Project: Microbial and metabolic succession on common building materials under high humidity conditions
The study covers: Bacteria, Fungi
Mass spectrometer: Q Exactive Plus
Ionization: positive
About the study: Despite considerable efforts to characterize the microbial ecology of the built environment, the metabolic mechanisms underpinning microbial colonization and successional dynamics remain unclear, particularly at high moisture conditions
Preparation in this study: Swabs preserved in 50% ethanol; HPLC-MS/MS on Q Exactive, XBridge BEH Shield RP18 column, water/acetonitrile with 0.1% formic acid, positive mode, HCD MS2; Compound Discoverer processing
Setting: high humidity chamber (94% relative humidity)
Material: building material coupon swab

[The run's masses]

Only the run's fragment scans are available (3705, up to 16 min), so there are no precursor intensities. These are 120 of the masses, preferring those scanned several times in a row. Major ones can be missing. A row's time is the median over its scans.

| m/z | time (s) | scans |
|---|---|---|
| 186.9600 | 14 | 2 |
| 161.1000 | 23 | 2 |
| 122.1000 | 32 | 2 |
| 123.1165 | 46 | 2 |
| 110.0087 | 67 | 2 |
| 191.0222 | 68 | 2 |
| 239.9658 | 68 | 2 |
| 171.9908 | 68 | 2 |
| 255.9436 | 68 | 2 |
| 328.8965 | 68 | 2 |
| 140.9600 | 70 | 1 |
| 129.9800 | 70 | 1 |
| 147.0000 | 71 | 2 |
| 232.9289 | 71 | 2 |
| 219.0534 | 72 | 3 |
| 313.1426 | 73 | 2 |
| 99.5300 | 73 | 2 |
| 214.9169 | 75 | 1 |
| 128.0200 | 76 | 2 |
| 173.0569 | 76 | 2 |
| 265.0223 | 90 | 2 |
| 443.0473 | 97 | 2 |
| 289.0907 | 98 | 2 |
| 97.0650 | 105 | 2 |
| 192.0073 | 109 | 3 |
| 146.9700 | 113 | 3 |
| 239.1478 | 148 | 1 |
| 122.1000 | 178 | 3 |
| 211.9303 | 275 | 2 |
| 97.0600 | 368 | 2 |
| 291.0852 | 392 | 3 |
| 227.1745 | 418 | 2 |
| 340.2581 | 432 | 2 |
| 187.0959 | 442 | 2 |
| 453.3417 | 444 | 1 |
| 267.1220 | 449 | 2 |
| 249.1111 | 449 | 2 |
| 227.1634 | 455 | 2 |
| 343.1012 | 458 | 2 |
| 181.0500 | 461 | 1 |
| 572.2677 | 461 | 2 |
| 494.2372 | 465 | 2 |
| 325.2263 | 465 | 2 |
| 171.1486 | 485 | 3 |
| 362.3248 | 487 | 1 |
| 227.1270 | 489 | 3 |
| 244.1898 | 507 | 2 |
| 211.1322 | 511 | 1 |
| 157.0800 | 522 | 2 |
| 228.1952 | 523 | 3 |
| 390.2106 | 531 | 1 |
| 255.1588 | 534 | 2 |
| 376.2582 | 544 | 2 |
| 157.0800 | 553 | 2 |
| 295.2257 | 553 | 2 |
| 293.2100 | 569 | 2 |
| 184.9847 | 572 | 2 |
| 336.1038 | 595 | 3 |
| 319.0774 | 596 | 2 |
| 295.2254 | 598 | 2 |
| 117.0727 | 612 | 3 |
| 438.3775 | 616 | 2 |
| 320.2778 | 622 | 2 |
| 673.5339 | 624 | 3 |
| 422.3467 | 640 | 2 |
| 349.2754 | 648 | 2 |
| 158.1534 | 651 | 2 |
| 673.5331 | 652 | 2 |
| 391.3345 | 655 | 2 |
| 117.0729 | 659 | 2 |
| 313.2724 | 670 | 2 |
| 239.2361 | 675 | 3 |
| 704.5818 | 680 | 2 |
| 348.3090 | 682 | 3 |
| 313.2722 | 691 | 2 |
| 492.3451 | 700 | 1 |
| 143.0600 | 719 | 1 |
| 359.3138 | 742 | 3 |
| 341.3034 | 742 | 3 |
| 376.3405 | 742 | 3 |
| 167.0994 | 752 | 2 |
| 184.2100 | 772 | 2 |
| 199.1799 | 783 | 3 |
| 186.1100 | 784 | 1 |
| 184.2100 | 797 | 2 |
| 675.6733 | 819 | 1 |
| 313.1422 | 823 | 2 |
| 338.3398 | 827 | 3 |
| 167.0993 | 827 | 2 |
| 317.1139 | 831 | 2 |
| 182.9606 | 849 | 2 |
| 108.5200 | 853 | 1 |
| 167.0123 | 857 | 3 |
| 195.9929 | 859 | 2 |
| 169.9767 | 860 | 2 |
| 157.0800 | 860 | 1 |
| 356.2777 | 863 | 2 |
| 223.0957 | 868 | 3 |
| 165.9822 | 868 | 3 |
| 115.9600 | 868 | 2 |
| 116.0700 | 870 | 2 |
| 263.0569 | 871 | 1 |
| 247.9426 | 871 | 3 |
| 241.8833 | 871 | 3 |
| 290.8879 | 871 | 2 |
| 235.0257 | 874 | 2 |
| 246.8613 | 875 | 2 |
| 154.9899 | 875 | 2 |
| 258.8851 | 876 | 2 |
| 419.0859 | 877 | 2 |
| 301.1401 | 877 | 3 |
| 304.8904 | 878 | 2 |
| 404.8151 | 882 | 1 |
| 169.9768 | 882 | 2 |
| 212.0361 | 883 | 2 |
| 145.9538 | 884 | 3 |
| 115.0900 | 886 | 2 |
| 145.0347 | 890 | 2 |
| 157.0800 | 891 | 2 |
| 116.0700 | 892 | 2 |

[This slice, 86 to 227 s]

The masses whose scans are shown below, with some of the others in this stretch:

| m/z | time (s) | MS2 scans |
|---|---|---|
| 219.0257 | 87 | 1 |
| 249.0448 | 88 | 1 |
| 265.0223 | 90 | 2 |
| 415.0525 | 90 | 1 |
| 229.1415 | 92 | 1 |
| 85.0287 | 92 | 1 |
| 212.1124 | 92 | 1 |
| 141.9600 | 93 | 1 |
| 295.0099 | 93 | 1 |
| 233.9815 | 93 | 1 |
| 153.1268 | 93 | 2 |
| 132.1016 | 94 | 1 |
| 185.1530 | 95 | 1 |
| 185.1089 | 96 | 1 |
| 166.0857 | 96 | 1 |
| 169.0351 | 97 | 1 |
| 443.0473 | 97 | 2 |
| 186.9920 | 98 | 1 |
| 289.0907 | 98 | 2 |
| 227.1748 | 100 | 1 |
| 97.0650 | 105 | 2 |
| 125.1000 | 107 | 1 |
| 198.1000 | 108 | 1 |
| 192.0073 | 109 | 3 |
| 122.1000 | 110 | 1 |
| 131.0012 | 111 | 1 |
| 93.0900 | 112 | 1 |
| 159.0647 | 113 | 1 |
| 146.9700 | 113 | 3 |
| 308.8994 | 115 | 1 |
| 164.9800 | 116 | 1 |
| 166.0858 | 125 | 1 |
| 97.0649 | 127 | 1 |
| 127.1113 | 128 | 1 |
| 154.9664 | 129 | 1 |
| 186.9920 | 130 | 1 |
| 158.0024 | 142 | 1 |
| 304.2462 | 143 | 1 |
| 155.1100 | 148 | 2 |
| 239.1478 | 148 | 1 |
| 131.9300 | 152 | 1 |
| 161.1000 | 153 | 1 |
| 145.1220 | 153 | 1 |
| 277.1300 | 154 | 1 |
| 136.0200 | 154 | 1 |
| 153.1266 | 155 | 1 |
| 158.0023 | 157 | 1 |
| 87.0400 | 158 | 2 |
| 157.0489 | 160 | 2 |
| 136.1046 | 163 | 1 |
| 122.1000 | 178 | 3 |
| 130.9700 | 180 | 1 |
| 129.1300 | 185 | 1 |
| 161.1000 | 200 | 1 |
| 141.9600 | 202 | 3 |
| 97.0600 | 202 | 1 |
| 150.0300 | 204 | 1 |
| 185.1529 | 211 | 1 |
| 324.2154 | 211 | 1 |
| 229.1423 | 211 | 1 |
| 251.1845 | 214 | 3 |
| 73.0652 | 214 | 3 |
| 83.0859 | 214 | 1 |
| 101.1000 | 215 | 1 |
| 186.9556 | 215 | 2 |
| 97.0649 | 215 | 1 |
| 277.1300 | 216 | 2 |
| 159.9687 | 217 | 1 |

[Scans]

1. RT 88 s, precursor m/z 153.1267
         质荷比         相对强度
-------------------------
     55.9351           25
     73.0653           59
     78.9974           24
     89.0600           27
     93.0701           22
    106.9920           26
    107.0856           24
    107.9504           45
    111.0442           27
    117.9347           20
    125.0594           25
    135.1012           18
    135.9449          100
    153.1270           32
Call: Ion C10H17O+, likely [M+H]+ of C10H16O; structure open. Some main peaks are unassigned, so the spectrum may be mixed.

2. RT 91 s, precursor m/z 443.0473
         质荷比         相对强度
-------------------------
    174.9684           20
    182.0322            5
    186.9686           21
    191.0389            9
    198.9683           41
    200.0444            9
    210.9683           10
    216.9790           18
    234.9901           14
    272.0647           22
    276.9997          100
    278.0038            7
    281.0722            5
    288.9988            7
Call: No confident formula. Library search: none.

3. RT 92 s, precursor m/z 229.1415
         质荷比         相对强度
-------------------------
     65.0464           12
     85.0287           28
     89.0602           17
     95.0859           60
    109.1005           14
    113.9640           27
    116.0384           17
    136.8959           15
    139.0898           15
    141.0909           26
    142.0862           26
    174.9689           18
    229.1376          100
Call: Ion C10H22NaO4+, likely [M+Na]+ of C10H22O4; structure open. This ion alone may not settle the call. Estimated probability 0.71.
Annotated peaks:
  m/z 85.0287 C4H5O2+
  m/z 89.0602 C4H9O2+
  m/z 95.0859 C7H11+
  m/z 109.1005 C8H13+
  m/z 141.0909 C8H13O2+

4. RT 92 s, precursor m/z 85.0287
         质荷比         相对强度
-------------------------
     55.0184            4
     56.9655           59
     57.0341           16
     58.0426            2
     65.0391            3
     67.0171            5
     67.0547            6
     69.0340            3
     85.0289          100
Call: The ion is C4H5O2+. A better scan would help confirm this.

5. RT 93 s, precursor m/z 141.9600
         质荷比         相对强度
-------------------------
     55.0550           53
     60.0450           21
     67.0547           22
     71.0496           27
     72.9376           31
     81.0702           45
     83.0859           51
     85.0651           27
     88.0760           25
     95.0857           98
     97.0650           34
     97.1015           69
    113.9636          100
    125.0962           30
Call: No confident formula. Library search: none.

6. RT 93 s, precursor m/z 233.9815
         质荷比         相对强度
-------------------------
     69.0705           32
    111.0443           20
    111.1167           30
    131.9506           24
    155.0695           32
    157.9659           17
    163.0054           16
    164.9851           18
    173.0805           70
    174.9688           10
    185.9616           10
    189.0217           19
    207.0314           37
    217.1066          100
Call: No confident formula. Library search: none.

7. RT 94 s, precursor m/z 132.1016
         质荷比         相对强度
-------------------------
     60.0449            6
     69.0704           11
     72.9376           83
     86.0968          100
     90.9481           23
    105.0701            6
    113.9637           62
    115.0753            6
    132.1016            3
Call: Ion C6H14NO2+, likely [M+H]+ of C6H13NO2; structure open. Some main peaks are unassigned, so the spectrum may be mixed.

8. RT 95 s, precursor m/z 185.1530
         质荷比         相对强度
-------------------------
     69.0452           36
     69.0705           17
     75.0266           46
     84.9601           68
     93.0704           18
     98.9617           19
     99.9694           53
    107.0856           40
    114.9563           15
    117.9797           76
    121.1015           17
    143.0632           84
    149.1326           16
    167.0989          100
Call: Ion C11H21O2+, likely [M+H]+ of C11H20O2; structure open. Some main peaks are unassigned, so the spectrum may be mixed.

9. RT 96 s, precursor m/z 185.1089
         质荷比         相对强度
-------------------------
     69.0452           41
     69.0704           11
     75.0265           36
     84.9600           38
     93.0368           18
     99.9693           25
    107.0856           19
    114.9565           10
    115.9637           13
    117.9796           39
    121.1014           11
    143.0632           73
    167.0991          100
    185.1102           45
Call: Losses from the precursor: H2O to 167.0991, C3H6 to 143.0632. Low-mass fragments fit 121.1014 C9H13+, 107.0856 C8H11+, 69.0704 C5H9+. No confident formula. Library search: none.

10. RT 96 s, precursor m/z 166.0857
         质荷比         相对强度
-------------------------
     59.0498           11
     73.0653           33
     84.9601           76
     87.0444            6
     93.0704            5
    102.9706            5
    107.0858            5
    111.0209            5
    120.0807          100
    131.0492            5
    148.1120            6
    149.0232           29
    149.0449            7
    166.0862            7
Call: Likely Phenylalanine, NC(Cc1ccccc1)C(=O)O (C9H11NO2, [M+H]+). Estimated probability 0.86.
Structure candidates for C9H11NO2 [M+H]+, most likely first:
  Phenylalanine, NC(Cc1ccccc1)C(=O)O, p=0.86
  none of these, p=0.14
Annotated peaks:
  m/z 59.0498 C3H7O+
  m/z 73.0653 C4H9O+ loss of C5H3NO
  m/z 87.0444 C4H7O2+ loss of C5H5N
  m/z 93.0704 C7H9+ loss of C2H3NO2
  m/z 107.0858 C8H11+ loss of CHNO2
  m/z 120.0807 C8H10N+ phenylalanine immonium
  m/z 131.0492 C9H7O+ loss of H2O + NH3
  m/z 166.0862 precursor

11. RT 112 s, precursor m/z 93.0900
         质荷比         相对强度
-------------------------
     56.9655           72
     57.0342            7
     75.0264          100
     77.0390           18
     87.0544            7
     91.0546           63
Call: No confident formula. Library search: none.

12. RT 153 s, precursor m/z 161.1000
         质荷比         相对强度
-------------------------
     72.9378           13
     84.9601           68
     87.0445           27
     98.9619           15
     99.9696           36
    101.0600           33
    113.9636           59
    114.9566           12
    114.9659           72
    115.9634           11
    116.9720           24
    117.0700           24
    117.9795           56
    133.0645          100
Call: No confident formula. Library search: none.

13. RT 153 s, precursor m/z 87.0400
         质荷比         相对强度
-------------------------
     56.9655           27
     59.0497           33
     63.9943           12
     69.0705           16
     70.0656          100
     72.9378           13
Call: No confident formula. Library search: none.

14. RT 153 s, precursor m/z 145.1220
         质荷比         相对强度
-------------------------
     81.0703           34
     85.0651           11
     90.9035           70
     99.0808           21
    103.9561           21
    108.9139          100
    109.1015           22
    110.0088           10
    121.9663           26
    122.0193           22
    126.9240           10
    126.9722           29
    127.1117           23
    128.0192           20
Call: Ion C8H17O2+, likely [M+H]+ of C8H16O2; structure open. Some main peaks are unassigned, so the spectrum may be mixed.

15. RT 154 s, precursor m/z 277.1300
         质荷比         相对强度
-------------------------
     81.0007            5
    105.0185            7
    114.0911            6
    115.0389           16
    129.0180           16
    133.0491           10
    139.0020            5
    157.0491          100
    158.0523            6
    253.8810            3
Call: Low-mass fragments fit 115.0389 C5H7O3+, 105.0185 C3H5O4+. No confident formula. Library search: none.

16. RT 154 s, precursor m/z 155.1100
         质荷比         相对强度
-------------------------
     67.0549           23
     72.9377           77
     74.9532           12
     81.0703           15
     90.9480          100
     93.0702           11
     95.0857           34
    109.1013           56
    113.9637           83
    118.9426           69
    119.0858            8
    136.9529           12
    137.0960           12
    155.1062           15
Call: No confident formula. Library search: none.

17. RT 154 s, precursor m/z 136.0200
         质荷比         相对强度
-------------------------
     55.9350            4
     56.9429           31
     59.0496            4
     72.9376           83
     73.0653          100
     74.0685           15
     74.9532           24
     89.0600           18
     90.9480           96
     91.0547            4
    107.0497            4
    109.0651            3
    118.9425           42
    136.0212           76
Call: No confident formula. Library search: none.

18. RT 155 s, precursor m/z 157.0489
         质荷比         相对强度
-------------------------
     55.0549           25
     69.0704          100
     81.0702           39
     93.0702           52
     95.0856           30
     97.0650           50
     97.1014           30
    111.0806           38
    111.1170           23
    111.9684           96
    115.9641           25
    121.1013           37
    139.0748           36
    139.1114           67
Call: The ion is C7H9O4+. A better scan would help confirm this. Some main peaks are unassigned, so the spectrum may be mixed.

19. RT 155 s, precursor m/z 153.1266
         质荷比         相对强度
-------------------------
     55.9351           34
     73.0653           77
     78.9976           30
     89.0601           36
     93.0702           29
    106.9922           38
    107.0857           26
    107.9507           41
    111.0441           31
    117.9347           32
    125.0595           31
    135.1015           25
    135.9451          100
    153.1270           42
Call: Ion C10H17O+, likely [M+H]+ of C10H16O; structure open. Some main peaks are unassigned, so the spectrum may be mixed.

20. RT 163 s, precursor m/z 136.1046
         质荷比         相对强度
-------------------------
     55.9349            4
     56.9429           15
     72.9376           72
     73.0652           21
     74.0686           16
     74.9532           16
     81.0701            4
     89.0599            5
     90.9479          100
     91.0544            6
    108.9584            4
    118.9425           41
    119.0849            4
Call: Best ion formula, uncertain: C6H15O3+. The selected precursor is its M+1 isotope peak.

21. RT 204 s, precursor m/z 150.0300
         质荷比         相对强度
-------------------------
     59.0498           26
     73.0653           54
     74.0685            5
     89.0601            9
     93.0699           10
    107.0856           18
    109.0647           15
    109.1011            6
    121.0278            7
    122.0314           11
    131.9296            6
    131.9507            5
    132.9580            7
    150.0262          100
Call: Low-mass fragments fit 73.0653 C4H9O+. No confident formula. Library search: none.

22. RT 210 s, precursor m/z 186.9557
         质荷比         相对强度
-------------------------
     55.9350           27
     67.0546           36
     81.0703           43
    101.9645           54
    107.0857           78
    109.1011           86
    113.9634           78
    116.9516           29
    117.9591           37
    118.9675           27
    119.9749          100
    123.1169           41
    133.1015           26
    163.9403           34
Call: Likely inorganic or metal-containing ion. Estimated probability 0.80.

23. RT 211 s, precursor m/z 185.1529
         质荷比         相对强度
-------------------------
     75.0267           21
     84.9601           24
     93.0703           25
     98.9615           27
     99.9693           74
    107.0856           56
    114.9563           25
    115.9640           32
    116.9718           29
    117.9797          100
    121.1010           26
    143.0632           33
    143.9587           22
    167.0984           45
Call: Ion C11H21O2+, likely [M+H]+ of C11H20O2; structure open. Some main peaks are unassigned, so the spectrum may be mixed.

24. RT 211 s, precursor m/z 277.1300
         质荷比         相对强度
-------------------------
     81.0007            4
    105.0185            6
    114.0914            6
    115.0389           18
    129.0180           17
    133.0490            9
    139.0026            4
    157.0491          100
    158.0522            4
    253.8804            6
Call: Low-mass fragments fit 115.0389 C5H7O3+, 105.0185 C3H5O4+. No confident formula. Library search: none.

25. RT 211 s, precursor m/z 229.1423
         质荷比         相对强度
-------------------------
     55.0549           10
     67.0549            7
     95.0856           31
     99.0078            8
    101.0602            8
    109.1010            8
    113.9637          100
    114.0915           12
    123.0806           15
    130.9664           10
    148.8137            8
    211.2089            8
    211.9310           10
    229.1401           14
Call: Best ion formula, uncertain: C12H21O4+. A better scan would help confirm this. Some main peaks are unassigned, so the spectrum may be mixed.

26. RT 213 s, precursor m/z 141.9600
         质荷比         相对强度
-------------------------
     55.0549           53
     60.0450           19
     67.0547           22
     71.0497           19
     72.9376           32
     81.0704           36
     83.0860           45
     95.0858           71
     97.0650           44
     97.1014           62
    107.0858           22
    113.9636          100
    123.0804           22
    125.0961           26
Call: No confident formula. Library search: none.

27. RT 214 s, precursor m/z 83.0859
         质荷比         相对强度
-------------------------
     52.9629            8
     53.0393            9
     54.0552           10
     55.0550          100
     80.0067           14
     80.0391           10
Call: Ion C6H11+, likely [M+H-H2O]+ of C6H12O; structure open. A better scan would help confirm this. Estimated probability 0.84.
Structure candidates for C6H12O [M+H-H2O]+, most likely first:
  2-HEXEN-1-OL, CCCC=CCO, p=0.19
  Cyclohexanol, OC1CCCCC1, p=0.06
  1-hexen-3-ol, C=CC(O)CCC, p=0.05
  none of these, p=0.70
Annotated peaks:
  m/z 53.0393 C4H5+ loss of C2H6
  m/z 55.0550 C4H7+ loss of C2H4

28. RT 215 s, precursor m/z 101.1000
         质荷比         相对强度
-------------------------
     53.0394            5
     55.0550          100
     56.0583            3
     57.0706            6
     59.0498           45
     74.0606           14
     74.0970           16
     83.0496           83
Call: No confident formula. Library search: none.

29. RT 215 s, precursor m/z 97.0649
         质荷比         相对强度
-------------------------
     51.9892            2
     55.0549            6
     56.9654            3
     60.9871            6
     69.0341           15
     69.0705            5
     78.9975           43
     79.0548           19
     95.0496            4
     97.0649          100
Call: Best ion formula, uncertain: C6H9O+. A better scan would help confirm this.

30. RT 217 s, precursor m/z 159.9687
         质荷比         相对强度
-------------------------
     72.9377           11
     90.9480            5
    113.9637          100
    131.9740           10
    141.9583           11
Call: Likely inorganic or metal-containing ion. Estimated probability 0.80.

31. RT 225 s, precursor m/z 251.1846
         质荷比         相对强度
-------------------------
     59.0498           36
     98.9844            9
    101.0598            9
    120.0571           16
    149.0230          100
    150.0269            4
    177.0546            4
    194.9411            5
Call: Best ion formula, uncertain: C12H27O5+. This spectrum alone may not be enough to confirm it. Some main peaks are unassigned, so the spectrum may be mixed.

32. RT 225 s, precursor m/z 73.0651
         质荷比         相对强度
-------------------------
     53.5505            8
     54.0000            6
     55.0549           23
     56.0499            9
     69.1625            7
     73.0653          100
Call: The ion is C4H9O+. A better scan would help confirm this.

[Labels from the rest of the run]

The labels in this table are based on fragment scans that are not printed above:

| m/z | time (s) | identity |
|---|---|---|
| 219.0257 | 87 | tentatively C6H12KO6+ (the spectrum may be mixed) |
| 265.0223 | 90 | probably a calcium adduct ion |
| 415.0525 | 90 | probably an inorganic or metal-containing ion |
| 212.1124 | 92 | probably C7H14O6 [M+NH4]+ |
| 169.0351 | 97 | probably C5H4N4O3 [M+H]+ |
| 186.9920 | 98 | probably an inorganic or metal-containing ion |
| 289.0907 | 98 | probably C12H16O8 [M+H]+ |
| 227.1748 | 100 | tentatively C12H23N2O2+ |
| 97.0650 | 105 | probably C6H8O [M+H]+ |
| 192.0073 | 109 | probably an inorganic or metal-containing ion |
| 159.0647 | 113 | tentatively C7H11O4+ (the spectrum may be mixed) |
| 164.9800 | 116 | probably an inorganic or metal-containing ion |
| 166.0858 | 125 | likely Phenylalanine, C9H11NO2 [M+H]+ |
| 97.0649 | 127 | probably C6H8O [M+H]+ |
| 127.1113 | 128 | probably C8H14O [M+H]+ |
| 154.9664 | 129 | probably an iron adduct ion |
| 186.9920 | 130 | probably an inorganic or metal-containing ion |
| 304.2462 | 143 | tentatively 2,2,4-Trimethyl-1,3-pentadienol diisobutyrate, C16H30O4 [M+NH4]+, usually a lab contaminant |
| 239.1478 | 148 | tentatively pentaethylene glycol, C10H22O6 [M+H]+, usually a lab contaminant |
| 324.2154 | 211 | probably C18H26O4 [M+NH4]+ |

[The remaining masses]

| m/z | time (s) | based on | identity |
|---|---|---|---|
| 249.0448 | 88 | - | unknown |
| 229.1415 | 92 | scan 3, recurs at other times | probably C10H22O4 [M+Na]+ (perhaps background, or a peak's tail) |
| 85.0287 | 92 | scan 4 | probably C4H5O2+ |
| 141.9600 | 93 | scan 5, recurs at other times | unknown (perhaps background, or a peak's tail) |
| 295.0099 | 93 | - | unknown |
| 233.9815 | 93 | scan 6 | unknown |
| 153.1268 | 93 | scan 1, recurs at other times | probably C10H16O [M+H]+ (the spectrum may be mixed) (perhaps background, or a peak's tail) |
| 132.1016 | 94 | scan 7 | probably C6H13NO2 [M+H]+ (the spectrum may be mixed) |
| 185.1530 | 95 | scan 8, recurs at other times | probably C11H20O2 [M+H]+ (the spectrum may be mixed) (perhaps background, or a peak's tail) |
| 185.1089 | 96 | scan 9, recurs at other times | unknown (perhaps background, or a peak's tail) |
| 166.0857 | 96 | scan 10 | likely Phenylalanine, C9H11NO2 [M+H]+ |
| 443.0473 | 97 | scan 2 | unknown |
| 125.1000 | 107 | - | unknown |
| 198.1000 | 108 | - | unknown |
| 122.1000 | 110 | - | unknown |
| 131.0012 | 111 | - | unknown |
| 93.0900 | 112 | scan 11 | unknown |
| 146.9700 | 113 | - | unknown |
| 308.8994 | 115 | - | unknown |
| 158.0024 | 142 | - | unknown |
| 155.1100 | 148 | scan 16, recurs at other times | unknown (perhaps background, or a peak's tail) |
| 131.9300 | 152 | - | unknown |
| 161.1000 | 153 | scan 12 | unknown |
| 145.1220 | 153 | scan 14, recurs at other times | probably C8H16O2 [M+H]+ (the spectrum may be mixed) (perhaps background, or a peak's tail) |
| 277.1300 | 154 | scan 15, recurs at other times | unknown (perhaps background, or a peak's tail) |
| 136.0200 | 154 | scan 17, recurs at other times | unknown (perhaps background, or a peak's tail) |
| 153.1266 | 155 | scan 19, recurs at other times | probably C10H16O [M+H]+ (the spectrum may be mixed) (perhaps background, or a peak's tail) |
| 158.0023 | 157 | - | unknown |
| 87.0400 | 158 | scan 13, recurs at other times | unknown (perhaps background, or a peak's tail) |
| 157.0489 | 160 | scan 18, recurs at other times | probably C7H9O4+ (the spectrum may be mixed) (perhaps background, or a peak's tail) |
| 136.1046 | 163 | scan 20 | perhaps an isotope peak of C6H15O3+ |
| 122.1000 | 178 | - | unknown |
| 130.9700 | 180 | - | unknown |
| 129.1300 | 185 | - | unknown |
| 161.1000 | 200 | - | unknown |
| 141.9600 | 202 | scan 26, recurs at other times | unknown (perhaps background, or a peak's tail) |
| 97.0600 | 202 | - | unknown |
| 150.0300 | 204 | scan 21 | unknown |
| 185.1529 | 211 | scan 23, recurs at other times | probably C11H20O2 [M+H]+ (the spectrum may be mixed) (perhaps background, or a peak's tail) |
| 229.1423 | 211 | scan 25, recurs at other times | tentatively C12H21O4+ (the spectrum may be mixed) (perhaps background, or a peak's tail) |
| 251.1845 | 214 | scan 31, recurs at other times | tentatively C12H27O5+ (the spectrum may be mixed) (perhaps background, or a peak's tail) |
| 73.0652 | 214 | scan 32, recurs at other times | probably C4H9O+ (perhaps background, or a peak's tail) |
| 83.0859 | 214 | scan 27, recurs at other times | probably C6H12O [M+H-H2O]+ (perhaps background, or a peak's tail) |
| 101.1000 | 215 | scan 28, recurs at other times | unknown (perhaps background, or a peak's tail) |
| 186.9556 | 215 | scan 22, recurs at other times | probably an inorganic or metal-containing ion (perhaps background, or a peak's tail) |
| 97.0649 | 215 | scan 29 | tentatively C6H9O+ |
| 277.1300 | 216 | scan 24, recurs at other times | unknown (perhaps background, or a peak's tail) |
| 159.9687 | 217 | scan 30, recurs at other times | probably an inorganic or metal-containing ion (perhaps background, or a peak's tail) |